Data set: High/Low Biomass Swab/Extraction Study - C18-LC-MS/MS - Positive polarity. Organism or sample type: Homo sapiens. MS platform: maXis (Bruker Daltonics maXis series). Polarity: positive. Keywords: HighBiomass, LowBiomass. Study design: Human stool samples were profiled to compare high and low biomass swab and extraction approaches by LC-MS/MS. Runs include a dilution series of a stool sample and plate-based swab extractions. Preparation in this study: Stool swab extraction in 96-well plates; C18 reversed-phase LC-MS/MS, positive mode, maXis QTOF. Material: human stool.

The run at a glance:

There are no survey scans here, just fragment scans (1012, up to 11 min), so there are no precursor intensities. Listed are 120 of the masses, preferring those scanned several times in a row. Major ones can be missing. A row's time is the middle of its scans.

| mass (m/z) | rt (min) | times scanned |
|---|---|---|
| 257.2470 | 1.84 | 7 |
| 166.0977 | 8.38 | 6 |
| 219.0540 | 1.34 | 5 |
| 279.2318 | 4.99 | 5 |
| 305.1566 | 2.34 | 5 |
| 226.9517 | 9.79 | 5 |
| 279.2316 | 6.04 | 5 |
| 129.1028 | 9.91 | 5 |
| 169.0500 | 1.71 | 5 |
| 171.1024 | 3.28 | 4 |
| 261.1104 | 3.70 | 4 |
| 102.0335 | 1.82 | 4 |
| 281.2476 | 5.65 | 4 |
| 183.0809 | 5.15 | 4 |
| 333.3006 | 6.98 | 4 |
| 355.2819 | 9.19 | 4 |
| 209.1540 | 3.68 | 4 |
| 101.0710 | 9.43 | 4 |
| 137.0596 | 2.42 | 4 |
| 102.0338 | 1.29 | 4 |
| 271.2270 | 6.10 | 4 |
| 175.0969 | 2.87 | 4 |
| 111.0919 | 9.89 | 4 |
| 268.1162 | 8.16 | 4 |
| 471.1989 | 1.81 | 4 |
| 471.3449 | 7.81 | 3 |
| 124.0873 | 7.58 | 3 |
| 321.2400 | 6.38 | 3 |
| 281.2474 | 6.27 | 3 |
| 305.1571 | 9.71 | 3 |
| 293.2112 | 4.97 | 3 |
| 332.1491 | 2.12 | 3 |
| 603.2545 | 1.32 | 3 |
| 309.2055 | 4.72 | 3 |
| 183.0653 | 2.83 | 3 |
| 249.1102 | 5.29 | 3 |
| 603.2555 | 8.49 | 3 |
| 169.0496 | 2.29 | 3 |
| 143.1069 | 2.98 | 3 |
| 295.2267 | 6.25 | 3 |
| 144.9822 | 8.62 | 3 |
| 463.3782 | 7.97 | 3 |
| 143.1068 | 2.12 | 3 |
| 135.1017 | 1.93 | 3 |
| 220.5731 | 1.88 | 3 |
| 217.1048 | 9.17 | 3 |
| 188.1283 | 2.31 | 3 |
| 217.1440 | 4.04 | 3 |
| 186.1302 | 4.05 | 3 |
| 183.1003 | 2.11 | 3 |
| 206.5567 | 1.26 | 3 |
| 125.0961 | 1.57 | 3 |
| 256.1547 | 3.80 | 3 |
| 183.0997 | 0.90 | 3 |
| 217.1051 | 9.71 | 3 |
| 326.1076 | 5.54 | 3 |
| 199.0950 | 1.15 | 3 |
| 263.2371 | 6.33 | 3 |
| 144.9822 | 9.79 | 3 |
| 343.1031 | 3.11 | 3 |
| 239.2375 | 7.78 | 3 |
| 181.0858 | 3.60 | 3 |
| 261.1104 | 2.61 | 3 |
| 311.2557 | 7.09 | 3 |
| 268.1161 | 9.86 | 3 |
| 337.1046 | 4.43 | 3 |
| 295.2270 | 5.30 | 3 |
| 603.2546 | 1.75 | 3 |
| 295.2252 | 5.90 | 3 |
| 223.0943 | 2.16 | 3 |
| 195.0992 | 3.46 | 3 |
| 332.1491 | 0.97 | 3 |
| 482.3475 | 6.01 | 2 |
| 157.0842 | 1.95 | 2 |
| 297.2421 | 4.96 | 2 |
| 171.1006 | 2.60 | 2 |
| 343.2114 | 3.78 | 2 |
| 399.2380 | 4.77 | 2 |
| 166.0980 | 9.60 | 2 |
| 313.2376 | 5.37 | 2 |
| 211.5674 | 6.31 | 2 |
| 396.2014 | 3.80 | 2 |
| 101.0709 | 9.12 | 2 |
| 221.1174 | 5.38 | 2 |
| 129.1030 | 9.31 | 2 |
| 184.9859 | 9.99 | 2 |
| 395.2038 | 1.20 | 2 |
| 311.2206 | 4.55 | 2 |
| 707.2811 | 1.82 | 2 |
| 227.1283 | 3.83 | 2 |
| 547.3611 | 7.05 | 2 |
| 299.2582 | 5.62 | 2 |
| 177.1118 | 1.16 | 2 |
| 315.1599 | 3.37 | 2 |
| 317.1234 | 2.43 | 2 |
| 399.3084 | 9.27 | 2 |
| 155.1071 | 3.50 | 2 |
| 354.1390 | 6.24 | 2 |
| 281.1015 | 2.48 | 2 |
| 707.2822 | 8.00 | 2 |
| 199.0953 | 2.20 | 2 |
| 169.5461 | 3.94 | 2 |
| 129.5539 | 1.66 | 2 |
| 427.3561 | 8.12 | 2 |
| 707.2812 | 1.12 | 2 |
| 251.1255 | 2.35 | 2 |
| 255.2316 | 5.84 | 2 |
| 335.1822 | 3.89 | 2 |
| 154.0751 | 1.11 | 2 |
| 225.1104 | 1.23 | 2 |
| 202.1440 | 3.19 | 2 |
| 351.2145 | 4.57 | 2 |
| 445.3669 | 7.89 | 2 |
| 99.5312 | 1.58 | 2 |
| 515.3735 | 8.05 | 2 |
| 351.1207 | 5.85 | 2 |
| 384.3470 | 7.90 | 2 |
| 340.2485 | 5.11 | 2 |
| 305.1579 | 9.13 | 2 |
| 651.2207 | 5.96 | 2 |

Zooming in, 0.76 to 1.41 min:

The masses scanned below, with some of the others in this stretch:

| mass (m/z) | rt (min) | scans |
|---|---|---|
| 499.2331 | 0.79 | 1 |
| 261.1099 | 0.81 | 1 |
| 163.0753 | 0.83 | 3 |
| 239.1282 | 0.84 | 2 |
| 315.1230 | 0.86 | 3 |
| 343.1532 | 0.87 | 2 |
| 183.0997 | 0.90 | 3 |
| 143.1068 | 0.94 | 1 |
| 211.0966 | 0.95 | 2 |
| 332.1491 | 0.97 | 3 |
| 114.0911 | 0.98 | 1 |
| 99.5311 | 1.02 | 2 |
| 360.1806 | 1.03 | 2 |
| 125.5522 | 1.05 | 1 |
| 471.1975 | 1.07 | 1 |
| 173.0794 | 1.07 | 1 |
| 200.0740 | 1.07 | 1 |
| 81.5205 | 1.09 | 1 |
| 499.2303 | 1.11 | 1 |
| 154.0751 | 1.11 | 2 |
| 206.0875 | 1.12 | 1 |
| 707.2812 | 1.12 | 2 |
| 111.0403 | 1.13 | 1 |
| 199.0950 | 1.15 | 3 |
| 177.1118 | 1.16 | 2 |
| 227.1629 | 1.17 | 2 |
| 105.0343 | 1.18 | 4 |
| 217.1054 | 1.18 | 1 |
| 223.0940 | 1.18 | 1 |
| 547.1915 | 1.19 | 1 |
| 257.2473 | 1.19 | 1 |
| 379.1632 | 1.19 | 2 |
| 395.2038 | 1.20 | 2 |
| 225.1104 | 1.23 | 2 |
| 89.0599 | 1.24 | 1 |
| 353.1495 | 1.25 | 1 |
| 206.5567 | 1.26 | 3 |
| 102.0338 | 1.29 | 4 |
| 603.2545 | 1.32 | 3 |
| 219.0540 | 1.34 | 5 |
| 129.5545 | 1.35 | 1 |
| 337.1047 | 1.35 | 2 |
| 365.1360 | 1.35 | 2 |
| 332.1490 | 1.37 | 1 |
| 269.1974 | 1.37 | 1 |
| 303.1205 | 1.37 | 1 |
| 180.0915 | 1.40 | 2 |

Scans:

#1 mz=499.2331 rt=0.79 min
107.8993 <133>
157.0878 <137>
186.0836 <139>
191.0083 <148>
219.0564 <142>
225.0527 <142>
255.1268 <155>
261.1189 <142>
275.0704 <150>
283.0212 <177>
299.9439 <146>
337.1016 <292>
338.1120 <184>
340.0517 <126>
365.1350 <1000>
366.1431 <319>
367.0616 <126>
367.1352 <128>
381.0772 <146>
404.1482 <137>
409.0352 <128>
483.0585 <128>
Composition C26H36NaO8+; not identified further. Another ion of the same compound would help confirm this. Much of the strong signal is not assigned to this ion.

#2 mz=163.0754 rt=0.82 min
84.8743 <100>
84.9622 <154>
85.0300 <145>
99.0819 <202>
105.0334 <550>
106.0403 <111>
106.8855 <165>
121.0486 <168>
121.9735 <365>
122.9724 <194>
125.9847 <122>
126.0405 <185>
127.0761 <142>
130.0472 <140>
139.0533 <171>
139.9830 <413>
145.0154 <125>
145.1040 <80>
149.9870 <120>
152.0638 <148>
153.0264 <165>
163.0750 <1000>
Tentative composition C10H11O2+. May be an in-source fragment.

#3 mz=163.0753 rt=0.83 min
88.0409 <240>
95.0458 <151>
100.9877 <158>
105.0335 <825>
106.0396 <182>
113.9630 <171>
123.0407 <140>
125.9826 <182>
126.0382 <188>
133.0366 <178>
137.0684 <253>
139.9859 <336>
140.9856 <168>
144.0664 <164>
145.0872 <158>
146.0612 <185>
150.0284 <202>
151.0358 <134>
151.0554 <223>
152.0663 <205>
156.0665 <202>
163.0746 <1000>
Tentative composition C10H11O2+. May be an in-source fragment. Much of the strong signal is not assigned to this ion.

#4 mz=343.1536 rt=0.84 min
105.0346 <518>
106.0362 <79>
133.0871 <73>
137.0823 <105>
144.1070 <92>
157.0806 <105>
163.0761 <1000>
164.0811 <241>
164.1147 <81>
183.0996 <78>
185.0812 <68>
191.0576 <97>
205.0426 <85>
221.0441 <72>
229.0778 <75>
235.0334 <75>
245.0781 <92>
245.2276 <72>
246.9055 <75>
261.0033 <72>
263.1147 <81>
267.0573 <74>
[M+H]+ of C20H22O5; probably Di(propylene glycol) dibenzoate, CC(COCC(C)OC(=O)c1ccccc1)OC(=O)c1ccccc1 or a near isomer.
Possible structures for C20H22O5 [M+H]+ (probability):
- Di(propylene glycol) dibenzoate, CC(COCC(C)OC(=O)c1ccccc1)OC(=O)c1ccccc1: 0.43
- 3-(3-benzoyloxypropoxy)propyl benzoate, O=C(OCCCOCCCOC(=O)c1ccccc1)c1ccccc1: 0.09
- 2-(2-benzoyloxypropoxy)propyl benzoate, CC(COC(=O)c1ccccc1)OCC(C)OC(=O)c1ccccc1: 0.08
- none of these: 0.40
Peaks:
- 105.0346 = C7H5O+
- 137.0823 = C5H13O4+
- 163.0761 = C10H11O2+
- 185.0812 = C9H13O4+
- 221.0441 = C11H9O5+

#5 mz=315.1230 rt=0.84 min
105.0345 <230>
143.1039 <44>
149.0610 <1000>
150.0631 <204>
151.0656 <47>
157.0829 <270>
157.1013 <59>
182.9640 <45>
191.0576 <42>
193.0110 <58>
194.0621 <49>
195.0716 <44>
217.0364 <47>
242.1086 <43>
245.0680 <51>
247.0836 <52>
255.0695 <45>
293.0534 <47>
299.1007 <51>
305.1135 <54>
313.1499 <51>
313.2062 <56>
[M+H]+ of C18H18O5; best candidate, uncertain: Diethylene glycol dibenzoate, O=C(OCCOCCOC(=O)c1ccccc1)c1ccccc1.
Possible structures for C18H18O5 [M+H]+ (probability):
- Diethylene glycol dibenzoate, O=C(OCCOCCOC(=O)c1ccccc1)c1ccccc1: 0.54
- none of these: 0.46
Peaks:
- 105.0345 = C7H5O+
- 149.0610 = C9H9O2+
- 157.1013 = C12H13+

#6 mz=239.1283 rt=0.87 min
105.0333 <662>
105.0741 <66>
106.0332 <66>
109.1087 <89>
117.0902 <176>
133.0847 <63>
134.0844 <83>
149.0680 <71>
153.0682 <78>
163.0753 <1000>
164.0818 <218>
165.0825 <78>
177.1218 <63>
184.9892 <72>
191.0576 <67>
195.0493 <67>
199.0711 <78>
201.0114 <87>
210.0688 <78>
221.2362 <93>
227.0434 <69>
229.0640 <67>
Likely formula C13H18O4 ([M+H]+, ion C13H19O4+).
Possible structures for C13H18O4 [M+H]+ (probability):
- 1-(2-hydroxypropoxy)propan-2-yl benzoate, CC(O)COCC(C)OC(=O)c1ccccc1: 0.38
- 1-(1-hydroxypropan-2-yloxy)propan-2-yl benzoate, CC(CO)OCC(C)OC(=O)c1ccccc1: 0.08
- none of these: 0.54
Peaks:
- 105.0333 = C7H5O+
- 117.0902 = C6H13O2+
- 133.0847 = C6H13O3+
- 163.0753 = C10H11O2+

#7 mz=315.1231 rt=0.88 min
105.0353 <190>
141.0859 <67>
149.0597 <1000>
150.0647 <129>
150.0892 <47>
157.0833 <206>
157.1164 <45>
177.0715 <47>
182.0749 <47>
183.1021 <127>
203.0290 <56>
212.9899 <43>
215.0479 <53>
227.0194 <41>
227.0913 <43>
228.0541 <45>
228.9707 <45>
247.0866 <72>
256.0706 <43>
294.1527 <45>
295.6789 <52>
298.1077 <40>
Tentatively Diethylene glycol dibenzoate, O=C(OCCOCCOC(=O)c1ccccc1)c1ccccc1 or a related isomer (C18H18O5, [M+H]+).
Possible structures for C18H18O5 [M+H]+ (probability):
- Diethylene glycol dibenzoate, O=C(OCCOCCOC(=O)c1ccccc1)c1ccccc1: 0.47
- none of these: 0.53
Peaks:
- 149.0597 = C9H9O2+
- 177.0715 = C14H9+
- 183.1021 = C10H15O3+
- 227.0913 = C11H15O5+

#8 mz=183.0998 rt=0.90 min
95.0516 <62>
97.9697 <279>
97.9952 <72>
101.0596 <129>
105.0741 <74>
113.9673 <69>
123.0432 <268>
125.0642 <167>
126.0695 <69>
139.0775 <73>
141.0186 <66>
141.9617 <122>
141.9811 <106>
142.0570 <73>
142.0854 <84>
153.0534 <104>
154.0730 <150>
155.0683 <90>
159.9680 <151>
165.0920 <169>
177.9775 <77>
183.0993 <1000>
Tentative composition C8H16NaO3+.

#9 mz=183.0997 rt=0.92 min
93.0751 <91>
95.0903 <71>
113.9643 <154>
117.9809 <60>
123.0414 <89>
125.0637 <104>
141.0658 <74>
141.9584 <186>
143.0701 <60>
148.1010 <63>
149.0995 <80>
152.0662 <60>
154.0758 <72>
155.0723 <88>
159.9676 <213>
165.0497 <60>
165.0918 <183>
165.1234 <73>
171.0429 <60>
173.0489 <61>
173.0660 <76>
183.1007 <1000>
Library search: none. No formula scored well.

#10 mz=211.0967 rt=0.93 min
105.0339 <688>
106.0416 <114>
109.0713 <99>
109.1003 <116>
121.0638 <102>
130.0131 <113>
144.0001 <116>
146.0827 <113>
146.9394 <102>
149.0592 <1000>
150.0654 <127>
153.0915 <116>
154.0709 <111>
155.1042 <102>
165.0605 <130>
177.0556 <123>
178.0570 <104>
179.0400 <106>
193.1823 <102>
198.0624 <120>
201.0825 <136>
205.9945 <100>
Composition C11H15O4+; not identified further.
Possible structures for C11H14O4 [M+H]+ (probability):
- 2-(2-Hydroxyethoxy)ethyl benzoate, O=C(OCCOCCO)c1ccccc1: 0.34
- none of these: 0.66
Peaks:
- 105.0339 = C7H5O+
- 109.1003 = C8H13+
- 121.0638 = C8H9O+
- 149.0592 = C9H9O2+
- 153.0915 = C9H13O2+
- 177.0556 = C10H9O3+

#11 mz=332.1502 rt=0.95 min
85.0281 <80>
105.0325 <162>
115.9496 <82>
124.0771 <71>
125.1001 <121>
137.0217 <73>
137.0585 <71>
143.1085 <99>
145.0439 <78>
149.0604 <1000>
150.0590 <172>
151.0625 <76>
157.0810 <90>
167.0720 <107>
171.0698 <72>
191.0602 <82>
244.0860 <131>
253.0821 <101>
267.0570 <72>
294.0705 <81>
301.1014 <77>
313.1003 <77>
Tentative composition C18H22NO5+.
Peaks:
- 85.0281 = C4H5O2+
- 105.0325 = C7H5O+
- 124.0771 = C7H10NO+
- 137.0585 = C8H9O2+
- 149.0604 = C9H9O2+
- 167.0720 = C9H11O3+

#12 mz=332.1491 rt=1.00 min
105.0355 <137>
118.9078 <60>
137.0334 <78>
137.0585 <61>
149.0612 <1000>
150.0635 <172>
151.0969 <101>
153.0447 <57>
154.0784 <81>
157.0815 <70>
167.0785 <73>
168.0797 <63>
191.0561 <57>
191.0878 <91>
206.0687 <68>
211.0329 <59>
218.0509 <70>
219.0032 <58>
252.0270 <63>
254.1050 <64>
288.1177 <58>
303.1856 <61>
Tentative composition C18H22NO5+.
Peaks:
- 137.0585 = C8H9O2+
- 149.0612 = C9H9O2+
- 151.0969 = C6H15O4+
- 168.0797 = C12H10N+
- 254.1050 = C12H16NO5+

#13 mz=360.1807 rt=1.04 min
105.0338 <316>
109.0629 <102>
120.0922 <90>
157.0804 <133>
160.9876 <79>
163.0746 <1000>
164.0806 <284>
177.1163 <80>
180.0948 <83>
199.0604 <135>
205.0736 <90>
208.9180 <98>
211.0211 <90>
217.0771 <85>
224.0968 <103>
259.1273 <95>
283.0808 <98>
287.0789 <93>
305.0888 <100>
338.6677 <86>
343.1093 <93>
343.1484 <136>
Tentative composition C20H26NO5+.
Peaks:
- 105.0338 = C7H5O+
- 163.0746 = C10H11O2+
- 199.0604 = C9H11O5+

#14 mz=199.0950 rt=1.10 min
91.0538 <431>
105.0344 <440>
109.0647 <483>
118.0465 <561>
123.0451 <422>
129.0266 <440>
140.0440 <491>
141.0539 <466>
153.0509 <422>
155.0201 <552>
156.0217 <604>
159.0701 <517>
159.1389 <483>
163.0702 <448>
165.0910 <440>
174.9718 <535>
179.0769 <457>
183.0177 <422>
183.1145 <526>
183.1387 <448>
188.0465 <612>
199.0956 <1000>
Tentative composition C10H15O4+. This scan alone may not settle the call. Much of the strong signal is not assigned to this ion.

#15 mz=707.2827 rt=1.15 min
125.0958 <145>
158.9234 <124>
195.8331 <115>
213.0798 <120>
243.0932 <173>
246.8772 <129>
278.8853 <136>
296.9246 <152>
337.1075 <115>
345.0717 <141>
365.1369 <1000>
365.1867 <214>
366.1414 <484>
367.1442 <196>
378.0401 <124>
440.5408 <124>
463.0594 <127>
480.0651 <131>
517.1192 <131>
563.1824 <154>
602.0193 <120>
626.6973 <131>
Tentative composition C40H44NaO10+. Another ion of the same compound would help confirm this.

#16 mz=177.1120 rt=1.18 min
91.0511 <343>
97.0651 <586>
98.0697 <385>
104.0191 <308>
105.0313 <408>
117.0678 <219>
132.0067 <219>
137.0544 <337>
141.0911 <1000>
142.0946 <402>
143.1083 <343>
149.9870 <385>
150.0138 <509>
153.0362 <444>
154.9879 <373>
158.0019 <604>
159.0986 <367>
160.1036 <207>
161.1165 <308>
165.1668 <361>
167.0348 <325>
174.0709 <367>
Tentative composition C8H17O4+. Much of the strong signal is not assigned to this ion.

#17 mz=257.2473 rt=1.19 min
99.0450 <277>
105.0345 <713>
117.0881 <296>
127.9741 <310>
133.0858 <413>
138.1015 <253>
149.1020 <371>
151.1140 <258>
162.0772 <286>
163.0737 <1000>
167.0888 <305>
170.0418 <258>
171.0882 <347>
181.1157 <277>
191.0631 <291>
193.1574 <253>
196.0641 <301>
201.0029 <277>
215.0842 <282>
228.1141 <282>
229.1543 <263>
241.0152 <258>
Tentative composition C16H33O2+. This scan alone may not settle the call. Much of the strong signal is not assigned to this ion.

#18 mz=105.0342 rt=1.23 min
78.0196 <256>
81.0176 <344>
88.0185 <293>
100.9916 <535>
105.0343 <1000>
Tentative composition C7H5O+. This scan alone may not settle the call. Much of the strong signal is not assigned to this ion.

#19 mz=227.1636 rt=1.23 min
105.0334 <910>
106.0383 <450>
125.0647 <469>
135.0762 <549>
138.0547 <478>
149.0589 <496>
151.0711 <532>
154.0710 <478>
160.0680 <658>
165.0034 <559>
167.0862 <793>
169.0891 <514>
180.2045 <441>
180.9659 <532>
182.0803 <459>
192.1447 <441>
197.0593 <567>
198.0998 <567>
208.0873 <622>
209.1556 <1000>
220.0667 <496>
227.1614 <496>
Tentative composition C13H23O3+. This scan alone may not settle the call. Much of the strong signal is not assigned to this ion.

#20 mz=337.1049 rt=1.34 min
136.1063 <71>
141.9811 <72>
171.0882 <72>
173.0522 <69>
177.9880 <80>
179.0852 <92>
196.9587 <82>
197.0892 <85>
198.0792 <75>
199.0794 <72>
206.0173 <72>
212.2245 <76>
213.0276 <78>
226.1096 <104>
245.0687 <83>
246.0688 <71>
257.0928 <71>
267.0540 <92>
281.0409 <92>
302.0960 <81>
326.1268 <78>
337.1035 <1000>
Tentative composition C18H18NaO5+. Another ion of the same compound would help confirm this.

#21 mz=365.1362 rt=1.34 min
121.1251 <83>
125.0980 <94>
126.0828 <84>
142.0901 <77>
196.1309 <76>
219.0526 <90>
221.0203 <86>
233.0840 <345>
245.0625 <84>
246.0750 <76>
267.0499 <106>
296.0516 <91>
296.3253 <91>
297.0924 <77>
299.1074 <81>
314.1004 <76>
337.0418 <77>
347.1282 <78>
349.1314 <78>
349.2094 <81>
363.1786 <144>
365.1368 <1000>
Tentative composition C20H22NaO5+. Another ion of the same compound would help confirm this.

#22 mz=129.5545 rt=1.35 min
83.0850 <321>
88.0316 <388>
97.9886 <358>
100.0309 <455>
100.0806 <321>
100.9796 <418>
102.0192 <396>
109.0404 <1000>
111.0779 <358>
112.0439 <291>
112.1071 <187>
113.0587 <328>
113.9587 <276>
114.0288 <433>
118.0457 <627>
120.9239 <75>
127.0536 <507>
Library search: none. No formula scored well.

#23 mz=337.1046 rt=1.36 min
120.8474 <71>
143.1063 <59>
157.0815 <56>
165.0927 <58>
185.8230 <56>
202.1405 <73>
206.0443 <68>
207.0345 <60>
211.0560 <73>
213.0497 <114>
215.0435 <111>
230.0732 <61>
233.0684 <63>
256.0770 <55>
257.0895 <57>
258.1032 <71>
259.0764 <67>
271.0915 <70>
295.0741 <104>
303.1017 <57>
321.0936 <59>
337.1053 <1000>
Tentative composition C18H18NaO5+. Another ion of the same compound would help confirm this.

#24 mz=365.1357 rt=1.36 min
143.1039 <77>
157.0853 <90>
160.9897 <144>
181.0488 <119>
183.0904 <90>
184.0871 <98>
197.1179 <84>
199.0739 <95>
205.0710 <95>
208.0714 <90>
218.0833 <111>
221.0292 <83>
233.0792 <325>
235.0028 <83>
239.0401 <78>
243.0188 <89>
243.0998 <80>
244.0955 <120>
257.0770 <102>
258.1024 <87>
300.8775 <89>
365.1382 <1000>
Composition C20H22NaO5+; not identified further. Another ion of the same compound would help confirm this.

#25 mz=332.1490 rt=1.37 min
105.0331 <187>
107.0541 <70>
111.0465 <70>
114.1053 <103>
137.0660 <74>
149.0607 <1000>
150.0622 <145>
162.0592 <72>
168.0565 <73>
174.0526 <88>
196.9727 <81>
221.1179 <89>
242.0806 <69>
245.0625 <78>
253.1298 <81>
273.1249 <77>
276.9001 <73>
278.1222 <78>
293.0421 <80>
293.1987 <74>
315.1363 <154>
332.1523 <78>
Tentative composition C18H22NO5+. This scan alone may not settle the call.
Peaks:
- 105.0331 = C7H5O+
- 149.0607 = C9H9O2+
- 221.1179 = C13H17O3+
- 242.0806 = C14H12NO3+
- 332.1523 = C18H22NO5+ (precursor)

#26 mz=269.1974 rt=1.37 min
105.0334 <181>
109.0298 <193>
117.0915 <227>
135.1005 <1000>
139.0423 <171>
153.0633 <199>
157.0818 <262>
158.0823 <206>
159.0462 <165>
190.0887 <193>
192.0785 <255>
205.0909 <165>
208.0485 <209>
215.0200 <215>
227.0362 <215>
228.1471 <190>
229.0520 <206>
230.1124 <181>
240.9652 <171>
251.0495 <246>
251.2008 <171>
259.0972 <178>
Possibly a dimer of the ion at 135.1005. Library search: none. No formula scored well. Low-mass fragments fit 135.1005 C6H15O3+.

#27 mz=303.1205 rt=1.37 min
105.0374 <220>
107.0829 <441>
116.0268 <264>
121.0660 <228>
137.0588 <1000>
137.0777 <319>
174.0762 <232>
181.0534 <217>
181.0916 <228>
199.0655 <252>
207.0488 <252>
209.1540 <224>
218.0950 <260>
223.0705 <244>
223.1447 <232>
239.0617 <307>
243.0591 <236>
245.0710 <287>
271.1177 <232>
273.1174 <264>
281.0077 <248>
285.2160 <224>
Tentative composition C15H20NaO5+. Much of the strong signal is not assigned to this ion.

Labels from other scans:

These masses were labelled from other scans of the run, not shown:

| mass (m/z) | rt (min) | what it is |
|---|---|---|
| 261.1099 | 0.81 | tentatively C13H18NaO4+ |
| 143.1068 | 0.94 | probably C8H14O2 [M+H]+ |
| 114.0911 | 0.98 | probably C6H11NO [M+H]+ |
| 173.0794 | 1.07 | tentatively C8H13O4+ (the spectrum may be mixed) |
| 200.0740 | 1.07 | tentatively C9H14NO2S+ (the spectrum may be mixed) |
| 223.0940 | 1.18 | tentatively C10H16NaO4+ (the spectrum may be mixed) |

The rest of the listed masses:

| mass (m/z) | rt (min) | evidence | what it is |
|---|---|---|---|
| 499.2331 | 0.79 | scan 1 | probably C26H36NaO8+ (the spectrum may be mixed) |
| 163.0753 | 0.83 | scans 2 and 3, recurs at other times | tentatively C10H11O2+ (perhaps background, or a peak's tail) |
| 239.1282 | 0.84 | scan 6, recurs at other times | probably C13H18O4 [M+H]+ (perhaps background, or a peak's tail) |
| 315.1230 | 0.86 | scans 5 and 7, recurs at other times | tentatively Diethylene glycol dibenzoate, C18H18O5 [M+H]+, usually a lab contaminant (perhaps background, or a peak's tail) |
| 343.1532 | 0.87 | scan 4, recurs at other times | likely Di(propylene glycol) dibenzoate or an isomer, C20H22O5 [M+H]+, usually a lab contaminant (perhaps background, or a peak's tail) |
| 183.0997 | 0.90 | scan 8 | tentatively C8H16NaO3+ |
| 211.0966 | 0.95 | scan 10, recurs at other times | C11H15O4+ (perhaps background, or a peak's tail) |
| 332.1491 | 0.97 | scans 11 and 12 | tentatively C18H22NO5+ |
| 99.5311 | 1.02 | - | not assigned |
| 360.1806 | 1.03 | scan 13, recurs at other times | tentatively C20H26NO5+ (perhaps background, or a peak's tail) |
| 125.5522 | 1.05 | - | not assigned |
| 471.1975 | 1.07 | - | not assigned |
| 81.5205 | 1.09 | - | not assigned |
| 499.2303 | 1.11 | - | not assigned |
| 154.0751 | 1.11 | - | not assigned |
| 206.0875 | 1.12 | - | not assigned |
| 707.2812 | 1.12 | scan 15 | tentatively C40H44NaO10+ |
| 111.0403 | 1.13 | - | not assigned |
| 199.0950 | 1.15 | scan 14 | tentatively C10H15O4+ (the spectrum may be mixed) |
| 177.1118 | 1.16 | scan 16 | tentatively C8H17O4+ (the spectrum may be mixed) |
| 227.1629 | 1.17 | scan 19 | tentatively C13H23O3+ (the spectrum may be mixed) |
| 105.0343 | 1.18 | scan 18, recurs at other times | tentatively C7H5O+ (the spectrum may be mixed) (perhaps background, or a peak's tail) |
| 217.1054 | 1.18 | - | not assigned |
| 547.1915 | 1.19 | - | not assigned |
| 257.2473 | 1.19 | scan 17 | tentatively C16H33O2+ (the spectrum may be mixed) |
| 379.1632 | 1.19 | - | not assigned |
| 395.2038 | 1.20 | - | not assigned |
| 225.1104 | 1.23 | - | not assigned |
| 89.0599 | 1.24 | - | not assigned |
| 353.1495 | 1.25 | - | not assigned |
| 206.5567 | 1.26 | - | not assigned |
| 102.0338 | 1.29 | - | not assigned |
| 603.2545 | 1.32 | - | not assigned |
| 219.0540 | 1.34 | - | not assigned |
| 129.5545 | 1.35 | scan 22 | not assigned |
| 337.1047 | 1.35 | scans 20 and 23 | tentatively C18H18NaO5+ |
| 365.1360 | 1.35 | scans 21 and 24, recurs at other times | tentatively C20H22NaO5+ (perhaps background, or a peak's tail) |
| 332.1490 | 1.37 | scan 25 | tentatively C18H22NO5+ |
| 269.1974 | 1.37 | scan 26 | not assigned |
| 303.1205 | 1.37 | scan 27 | tentatively C15H20NaO5+ (the spectrum may be mixed) |
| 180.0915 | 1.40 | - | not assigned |